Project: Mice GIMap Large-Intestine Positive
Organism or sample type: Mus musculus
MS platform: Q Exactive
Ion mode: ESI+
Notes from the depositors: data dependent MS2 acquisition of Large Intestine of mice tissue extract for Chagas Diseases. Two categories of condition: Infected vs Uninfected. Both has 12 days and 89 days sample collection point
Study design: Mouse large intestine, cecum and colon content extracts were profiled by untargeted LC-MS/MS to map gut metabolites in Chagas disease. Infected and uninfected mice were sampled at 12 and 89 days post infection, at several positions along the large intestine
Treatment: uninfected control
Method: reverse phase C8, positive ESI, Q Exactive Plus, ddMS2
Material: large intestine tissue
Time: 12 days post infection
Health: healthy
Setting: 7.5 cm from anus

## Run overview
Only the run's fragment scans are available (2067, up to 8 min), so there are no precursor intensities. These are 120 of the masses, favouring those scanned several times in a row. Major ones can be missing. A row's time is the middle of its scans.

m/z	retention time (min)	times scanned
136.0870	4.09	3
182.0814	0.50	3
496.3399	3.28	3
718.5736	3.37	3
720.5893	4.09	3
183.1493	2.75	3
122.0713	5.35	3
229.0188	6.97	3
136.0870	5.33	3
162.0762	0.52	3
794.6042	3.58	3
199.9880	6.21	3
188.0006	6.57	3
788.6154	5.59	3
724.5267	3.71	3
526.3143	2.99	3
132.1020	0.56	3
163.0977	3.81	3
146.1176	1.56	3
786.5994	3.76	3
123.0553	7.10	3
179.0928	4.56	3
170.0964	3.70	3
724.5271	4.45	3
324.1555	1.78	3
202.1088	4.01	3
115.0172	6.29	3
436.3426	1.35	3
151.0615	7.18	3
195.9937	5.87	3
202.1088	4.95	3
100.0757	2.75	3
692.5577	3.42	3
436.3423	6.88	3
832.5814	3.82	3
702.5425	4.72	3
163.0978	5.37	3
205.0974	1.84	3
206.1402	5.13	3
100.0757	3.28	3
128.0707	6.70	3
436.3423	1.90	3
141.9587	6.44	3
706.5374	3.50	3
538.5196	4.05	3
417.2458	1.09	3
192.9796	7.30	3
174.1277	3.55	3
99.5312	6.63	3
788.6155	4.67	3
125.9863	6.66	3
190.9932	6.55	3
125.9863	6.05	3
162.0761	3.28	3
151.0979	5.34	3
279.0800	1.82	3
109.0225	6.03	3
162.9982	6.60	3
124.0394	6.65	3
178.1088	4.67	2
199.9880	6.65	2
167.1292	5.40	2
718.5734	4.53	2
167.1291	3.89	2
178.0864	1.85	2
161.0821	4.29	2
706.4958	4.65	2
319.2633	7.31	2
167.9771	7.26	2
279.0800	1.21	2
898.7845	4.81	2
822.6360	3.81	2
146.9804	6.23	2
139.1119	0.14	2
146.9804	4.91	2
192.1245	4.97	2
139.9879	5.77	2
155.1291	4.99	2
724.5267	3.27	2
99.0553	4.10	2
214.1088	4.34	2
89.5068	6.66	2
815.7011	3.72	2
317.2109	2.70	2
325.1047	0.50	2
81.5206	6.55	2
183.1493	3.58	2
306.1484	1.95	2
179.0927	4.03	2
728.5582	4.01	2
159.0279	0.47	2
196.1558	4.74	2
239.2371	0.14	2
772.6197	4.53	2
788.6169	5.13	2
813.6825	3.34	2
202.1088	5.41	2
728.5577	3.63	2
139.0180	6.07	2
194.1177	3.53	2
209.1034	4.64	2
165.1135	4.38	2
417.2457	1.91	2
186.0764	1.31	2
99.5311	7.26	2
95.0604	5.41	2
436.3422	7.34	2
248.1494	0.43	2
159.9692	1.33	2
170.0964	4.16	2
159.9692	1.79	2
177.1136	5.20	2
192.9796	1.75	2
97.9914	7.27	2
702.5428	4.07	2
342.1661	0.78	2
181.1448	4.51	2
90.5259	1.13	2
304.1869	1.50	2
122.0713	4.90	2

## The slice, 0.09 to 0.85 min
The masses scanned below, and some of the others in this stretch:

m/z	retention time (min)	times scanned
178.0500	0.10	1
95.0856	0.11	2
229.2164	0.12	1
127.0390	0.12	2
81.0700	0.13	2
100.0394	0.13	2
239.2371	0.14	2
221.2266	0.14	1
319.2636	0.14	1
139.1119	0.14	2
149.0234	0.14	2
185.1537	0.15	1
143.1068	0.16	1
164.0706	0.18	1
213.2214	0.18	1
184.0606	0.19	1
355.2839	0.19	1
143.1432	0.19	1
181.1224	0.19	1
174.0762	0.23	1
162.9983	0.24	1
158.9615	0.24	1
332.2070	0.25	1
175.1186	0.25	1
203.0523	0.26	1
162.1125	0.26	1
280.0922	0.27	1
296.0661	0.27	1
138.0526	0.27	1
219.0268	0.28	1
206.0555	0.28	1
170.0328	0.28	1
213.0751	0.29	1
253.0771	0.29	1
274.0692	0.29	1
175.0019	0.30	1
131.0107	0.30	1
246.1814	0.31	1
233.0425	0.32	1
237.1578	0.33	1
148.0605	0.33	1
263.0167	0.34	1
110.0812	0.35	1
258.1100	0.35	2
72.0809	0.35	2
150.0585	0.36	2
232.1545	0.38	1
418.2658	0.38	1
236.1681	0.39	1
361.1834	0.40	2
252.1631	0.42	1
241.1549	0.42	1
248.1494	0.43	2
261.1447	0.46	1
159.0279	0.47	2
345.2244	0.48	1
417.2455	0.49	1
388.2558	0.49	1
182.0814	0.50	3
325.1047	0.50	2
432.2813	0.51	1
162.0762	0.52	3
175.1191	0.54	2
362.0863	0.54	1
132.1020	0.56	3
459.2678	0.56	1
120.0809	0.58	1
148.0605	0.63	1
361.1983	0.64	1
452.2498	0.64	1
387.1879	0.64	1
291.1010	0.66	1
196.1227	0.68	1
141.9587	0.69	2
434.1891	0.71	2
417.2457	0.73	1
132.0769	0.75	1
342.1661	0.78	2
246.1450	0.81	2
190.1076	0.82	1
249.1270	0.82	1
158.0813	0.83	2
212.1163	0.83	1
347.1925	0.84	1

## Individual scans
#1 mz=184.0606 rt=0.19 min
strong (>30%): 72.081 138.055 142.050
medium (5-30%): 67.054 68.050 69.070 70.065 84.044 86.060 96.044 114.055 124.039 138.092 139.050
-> Assigned ions: 142.050 C6H8NO3+, 138.055 C7H8NO2+. Ion formula C8H10NO4+; adduct and structure open. (p = 0.98).
Possible structures for C8H9NO4 [M+H]+ (probability): 2-(N-vinylacetamide)-4-hydroxymethyl-3-ene-butyrolactone, CC(=O)NC=C1C=C(CO)OC1=O 0.07 | CC=C1OC2CC(=O)N2C1C(=O)O 0.04 | CC(=O)NC1=CC(O)C2OC2C1=O 0.04 | not listed 0.85

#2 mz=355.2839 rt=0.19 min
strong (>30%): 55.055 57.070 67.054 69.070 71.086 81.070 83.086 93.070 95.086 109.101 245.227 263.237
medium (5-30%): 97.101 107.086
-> Ion formula C21H39O4+; adduct and structure open. (p = 1.00)

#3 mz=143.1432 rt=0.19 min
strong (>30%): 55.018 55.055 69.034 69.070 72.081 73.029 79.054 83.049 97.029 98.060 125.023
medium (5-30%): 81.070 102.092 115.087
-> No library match. No formula scored well. By mass alone: 72.081 C4H10N+, 69.070 C5H9+, 55.055 C4H7+.

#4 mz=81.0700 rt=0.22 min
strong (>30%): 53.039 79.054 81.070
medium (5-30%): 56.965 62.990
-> Ion formula C6H9+; adduct and structure open.

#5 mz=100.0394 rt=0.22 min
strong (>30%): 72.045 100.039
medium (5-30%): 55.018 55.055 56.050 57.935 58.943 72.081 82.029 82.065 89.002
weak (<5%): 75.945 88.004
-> Assigned product ions: 72.045 C3H6NO+, 56.050 C3H6N+. Tentatively Succinimide, O=C1CCC(=O)N1 (C4H5NO2, [M+H]+). (p = 0.56).
Possible structures for C4H5NO2 [M+H]+ (probability): Succinimide, O=C1CCC(=O)N1 0.56 | 5-iminooxolan-2-one, N=C1CCC(=O)O1 0.12 | not listed 0.32

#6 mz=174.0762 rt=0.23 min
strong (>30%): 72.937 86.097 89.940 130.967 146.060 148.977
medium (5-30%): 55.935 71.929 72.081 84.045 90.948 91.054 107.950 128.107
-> Ion formula C7H12NO4+; adduct and structure open. A better scan would help confirm this. Much of the strong signal is not assigned to this ion.

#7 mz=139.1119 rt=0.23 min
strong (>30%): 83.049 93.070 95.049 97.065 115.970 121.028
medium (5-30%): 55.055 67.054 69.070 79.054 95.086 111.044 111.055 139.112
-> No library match. No formula scored well. Losses from the precursor: C3H6 to 97.065, C2H6O to 93.070, C4H8 to 83.049. By mass alone: 97.065 C6H9O+, 95.049 C6H7O+, 93.070 C7H9+, 83.049 C5H7O+, 79.054 C6H7+.

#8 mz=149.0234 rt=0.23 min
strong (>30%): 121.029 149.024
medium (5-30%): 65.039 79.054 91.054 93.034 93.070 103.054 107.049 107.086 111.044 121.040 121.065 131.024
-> Ion formula C8H5O3+; adduct and structure open.

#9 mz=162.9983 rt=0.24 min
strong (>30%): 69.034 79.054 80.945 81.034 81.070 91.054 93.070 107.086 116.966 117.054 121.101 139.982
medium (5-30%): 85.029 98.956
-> Reads as inorganic or metal-containing ion. A better scan would help confirm this. (p = 0.78)

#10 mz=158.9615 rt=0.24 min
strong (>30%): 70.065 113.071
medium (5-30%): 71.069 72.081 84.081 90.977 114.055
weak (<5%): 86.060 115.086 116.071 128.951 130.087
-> Reads as salt cluster ion. A better scan would help confirm this. (p = 0.95)

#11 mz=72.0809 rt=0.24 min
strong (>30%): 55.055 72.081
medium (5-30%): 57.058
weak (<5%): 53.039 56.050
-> Ion formula C4H10N+; adduct and structure open. Possibly formed in the source. (p = 1.00)

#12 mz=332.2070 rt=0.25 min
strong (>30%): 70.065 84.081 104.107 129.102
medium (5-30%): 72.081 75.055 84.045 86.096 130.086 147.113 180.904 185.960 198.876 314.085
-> Ion formula probably C16H30NO6+. The call may need more than this one scan. (p = 0.54)

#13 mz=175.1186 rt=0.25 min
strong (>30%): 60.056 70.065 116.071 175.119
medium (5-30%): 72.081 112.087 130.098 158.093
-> Assigned ions: 158.093 C6H12N3O2+, 130.098 C5H12N3O+, 116.071 C5H10NO2+, 112.087 C5H10N3+, 72.081 C4H10N+, 70.065 C4H8N+. [M+H]+ of Arginine (C6H14N4O2); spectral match. N=C(N)NCCCC(N)C(=O)O Stereochemistry is not determined. Class: Organic acids and derivatives / Carboxylic acids and derivatives.

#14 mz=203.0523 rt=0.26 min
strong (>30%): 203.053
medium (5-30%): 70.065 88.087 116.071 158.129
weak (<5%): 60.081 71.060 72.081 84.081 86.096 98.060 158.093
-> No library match. No formula scored well. By mass alone: 98.060 C5H8NO+, 71.060 C3H7N2+.

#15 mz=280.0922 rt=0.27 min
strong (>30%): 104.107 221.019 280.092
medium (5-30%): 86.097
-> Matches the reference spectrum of Glycero-3-phosphocholine. Formula C8H20NO6P, ion [M+Na]+, structure O=P([O-])(OCC[N+](C)(C)C)OCC(O)CO. Class: Lipids and lipid-like molecules / Glycerophospholipids.

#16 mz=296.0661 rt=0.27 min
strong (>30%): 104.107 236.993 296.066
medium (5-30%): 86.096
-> Appears at about the same time as scan 15, and the two masses fit one molecule, C8H20NO6P, as [M+Na]+ there and [M+K]+ here. Assigned product ions: 236.993 C5H11KO6P+, 104.107 C5H14NO+, 86.096 C5H12N+. Likely Glycero-3-phosphocholine, C[N+](C)(C)CCOP(=O)([O-])OCC(O)CO (C8H20NO6P, [M+K]+). (p = 0.87). Likely class: Glycerophospholipids.
Possible structures for C8H20NO6P [M+K]+ (probability): Glycero-3-phosphocholine, C[N+](C)(C)CCOP(=O)([O-])OCC(O)CO 0.87 | not listed 0.13

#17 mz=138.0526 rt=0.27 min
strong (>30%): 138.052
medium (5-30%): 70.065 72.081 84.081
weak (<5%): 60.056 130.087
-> Ion formula probably C5H9NNaO2+. Possibly formed in the source.

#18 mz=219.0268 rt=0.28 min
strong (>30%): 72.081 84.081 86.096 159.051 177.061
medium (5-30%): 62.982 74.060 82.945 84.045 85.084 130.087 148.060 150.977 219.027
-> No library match. No formula scored well. By mass alone: 84.045 C4H6NO+, 74.060 C3H8NO+.

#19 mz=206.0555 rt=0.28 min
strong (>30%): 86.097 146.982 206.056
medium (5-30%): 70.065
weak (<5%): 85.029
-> Assigned ions: 146.982 C2H5NaO4P+, 86.097 C5H12N+, 70.065 C4H8N+. Likely Phosphocholine, C[N+](C)(C)CCOP(=O)([O-])O (C5H14NO4P, [M+Na]+). (p = 0.90). Likely class: Organic phosphoric acids and derivatives.
Possible structures for C5H14NO4P [M+Na]+ (probability): Phosphocholine, C[N+](C)(C)CCOP(=O)([O-])O 0.90 | not listed 0.10

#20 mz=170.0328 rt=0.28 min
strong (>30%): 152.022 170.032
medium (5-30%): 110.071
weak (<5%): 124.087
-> Likely Creatine, CN(CC(=O)O)C(=N)N (C4H9N3O2, [M+K]+). (p = 0.78) Likely class: Carboxylic acids and derivatives. This ion alone may not settle the call.

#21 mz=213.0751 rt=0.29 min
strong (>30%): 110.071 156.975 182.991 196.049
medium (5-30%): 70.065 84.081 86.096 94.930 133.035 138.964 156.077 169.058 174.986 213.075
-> Elutes with scan 13, and together they fit one molecule, C6H14N4O2, as [M+H]+ there and [M+K]+ here. That would make the ion C6H14KN4O2+.

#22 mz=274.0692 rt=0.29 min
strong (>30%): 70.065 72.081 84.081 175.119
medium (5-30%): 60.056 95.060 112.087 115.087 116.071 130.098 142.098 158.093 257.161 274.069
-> Ion formula probably C9H17KNO6+. This ion alone may not settle the call. (p = 0.64)

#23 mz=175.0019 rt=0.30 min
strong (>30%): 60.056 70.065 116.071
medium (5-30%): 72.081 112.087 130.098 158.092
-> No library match. No formula scored well.

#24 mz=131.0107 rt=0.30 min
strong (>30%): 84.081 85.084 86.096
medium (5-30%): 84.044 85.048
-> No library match. No formula scored well.

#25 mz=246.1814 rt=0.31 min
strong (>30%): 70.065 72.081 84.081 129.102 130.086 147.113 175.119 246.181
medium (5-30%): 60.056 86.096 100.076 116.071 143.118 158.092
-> Assigned product ions: 147.113 C6H15N2O2+, 84.081 C5H10N+, 72.081 C4H10N+, 70.065 C4H8N+. C11H24N3O3+; most likely C11H23N3O3 as [M+H]+. No structure assigned. (p = 0.95). Likely class: Carboxylic acids and derivatives.
Possible structures for C11H23N3O3 [M+H]+ (probability): Valyllysine, CC(C)C(N)C(=O)NC(CCCCN)C(=O)O 0.39 | Lysylvaline, CC(C)C(NC(=O)C(N)CCCCN)C(=O)O 0.05 | not listed 0.56

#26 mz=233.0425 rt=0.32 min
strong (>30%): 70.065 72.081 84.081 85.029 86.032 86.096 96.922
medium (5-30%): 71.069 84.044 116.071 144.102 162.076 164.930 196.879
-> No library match. No formula scored well. By mass alone: 116.071 C5H10NO2+, 85.029 C4H5O2+, 84.081 C5H10N+, 72.081 C4H10N+, 70.065 C4H8N+.

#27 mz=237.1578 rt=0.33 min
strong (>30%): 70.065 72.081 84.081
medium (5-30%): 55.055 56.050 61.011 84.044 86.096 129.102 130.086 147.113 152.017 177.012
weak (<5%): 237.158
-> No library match. No formula scored well. By mass alone: 130.086 C6H12NO2+, 129.102 C6H13N2O+, 84.081 C5H10N+, 72.081 C4H10N+, 70.065 C4H8N+.

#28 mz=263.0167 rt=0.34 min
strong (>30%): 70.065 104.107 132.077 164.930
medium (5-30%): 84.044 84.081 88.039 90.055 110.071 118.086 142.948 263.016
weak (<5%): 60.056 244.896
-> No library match. No formula scored well. By mass alone: 110.071 C5H8N3+, 88.039 C3H6NO2+, 84.044 C4H6NO+.

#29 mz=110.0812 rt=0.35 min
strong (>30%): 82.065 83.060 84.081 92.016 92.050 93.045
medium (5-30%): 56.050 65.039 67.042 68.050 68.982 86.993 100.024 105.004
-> Ion formula probably C3H12NO3+. This ion alone may not settle the call.

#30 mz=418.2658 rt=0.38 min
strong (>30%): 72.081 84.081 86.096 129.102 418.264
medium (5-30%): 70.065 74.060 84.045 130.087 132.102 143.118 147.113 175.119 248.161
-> Ion formula probably C18H36N5O6+. (p = 0.59)

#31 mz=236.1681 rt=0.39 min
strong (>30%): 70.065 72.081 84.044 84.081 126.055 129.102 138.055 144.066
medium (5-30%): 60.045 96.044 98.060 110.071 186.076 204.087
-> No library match. Ranked ion formulas (unconfirmed): C11H26NO2S+, score 0.31. By mass alone: 72.081 C4H10N+, 60.045 C2H6NO+.

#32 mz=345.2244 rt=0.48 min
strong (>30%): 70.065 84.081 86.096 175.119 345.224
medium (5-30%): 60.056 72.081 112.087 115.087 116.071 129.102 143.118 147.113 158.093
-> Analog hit: leucylisoleucylarginine | CCC(C)C(NC(=O)C(N)CC(C)C)C(=O)NC(CCCN=C(N)N)C(=O)O | [M+H]+ | delta -56.0626 | -C4H8. Formula C14H28N6O4, [M+H]+. Treat the relationship as a lead only.

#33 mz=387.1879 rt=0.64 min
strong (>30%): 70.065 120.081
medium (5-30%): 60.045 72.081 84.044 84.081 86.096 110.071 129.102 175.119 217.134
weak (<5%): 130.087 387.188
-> Ion formula probably C16H27N4O7+. This ion alone may not settle the call. (p = 0.84)

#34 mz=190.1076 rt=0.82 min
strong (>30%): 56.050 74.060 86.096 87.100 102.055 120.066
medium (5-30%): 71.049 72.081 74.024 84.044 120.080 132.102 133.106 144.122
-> Ion formula C8H16NO4+; adduct and structure open. (p = 1.00) Likely class: Carboxylic acids and derivatives.

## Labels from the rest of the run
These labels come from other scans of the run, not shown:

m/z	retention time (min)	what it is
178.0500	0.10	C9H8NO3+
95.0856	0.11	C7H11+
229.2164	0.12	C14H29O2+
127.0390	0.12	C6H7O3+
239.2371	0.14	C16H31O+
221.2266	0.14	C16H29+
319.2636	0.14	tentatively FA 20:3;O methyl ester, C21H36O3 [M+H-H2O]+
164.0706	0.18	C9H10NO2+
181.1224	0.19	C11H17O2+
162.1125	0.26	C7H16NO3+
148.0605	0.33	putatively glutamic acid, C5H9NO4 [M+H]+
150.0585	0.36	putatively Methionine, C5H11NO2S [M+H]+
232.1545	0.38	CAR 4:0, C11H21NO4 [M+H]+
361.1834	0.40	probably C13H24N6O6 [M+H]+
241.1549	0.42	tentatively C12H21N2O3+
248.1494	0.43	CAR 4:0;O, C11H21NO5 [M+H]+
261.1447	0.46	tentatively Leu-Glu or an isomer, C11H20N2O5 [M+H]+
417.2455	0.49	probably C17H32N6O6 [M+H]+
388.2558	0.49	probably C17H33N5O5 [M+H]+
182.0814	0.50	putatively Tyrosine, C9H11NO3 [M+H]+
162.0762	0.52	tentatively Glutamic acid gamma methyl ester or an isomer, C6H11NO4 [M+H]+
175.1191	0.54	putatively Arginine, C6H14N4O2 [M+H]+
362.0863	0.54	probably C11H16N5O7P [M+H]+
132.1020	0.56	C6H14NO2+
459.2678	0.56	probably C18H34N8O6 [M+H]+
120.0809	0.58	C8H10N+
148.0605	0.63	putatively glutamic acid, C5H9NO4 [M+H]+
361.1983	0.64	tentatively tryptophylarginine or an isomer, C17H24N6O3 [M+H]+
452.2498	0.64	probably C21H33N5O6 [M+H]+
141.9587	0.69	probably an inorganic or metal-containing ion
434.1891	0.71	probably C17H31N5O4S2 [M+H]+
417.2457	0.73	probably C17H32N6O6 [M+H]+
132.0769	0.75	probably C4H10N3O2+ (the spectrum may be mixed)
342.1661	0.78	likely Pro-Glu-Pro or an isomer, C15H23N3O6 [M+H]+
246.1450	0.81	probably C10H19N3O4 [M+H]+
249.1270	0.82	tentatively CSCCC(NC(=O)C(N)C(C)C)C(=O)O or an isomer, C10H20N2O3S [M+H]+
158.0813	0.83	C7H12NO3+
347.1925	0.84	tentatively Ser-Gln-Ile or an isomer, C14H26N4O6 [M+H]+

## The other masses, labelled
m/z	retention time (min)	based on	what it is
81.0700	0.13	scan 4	probably C6H9+
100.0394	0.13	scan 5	tentatively Succinimide, C4H5NO2 [M+H]+
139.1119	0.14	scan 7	unknown
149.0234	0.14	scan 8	probably C8H5O3+
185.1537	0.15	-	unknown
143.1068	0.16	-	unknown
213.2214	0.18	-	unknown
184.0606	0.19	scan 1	C8H10NO4+
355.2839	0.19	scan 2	C21H39O4+
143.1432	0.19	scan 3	unknown
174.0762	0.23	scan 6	probably C7H12NO4+ (the spectrum may be mixed)
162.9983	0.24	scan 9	probably an inorganic or metal-containing ion
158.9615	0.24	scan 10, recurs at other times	probably a salt cluster ion (perhaps background, or a peak's tail)
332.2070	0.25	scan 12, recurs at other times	tentatively C16H30NO6+ (perhaps background, or a peak's tail)
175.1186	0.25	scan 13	putatively Arginine, C6H14N4O2 [M+H]+
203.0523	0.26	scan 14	unknown
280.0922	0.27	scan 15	putatively Glycero-3-phosphocholine, C8H20NO6P [M+Na]+
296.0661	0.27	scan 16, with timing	probably [M+K]+ of the molecule that gives 280.0922 (putatively Glycero-3-phosphocholine)
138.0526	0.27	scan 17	tentatively C5H9NNaO2+
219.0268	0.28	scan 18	unknown
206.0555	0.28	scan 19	likely Phosphocholine, C5H14NO4P [M+Na]+
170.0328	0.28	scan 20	likely Creatine, C4H9N3O2 [M+K]+
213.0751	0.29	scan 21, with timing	probably [M+K]+ of the molecule that gives 175.1186 (putatively Arginine)
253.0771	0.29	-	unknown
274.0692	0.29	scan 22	tentatively C9H17KNO6+
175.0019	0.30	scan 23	unknown
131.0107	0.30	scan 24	unknown
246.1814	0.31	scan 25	probably C11H23N3O3 [M+H]+
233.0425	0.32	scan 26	unknown
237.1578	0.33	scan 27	unknown
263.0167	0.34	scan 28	unknown
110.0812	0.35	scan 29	tentatively C3H12NO3+
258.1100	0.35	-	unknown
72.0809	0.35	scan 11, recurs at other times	C4H10N+ (perhaps background, or a peak's tail)
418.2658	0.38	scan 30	tentatively C18H36N5O6+
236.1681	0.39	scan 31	unknown
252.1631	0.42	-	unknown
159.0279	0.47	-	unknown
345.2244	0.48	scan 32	probably C14H28N6O4 [M+H]+
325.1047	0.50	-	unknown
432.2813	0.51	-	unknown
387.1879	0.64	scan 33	tentatively C16H27N4O7+
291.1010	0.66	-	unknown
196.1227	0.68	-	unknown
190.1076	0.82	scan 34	C8H16NO4+
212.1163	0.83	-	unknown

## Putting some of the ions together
- At 0.25 min, 2 masses probably come from one molecule, putatively Arginine (C6H14N4O2): 175.1186 [M+H]+ and 213.0751 [M+K]+.
- At 0.27 min, 2 masses probably come from one molecule, putatively Glycero-3-phosphocholine (C8H20NO6P): 280.0922 [M+Na]+ and 296.0661 [M+K]+.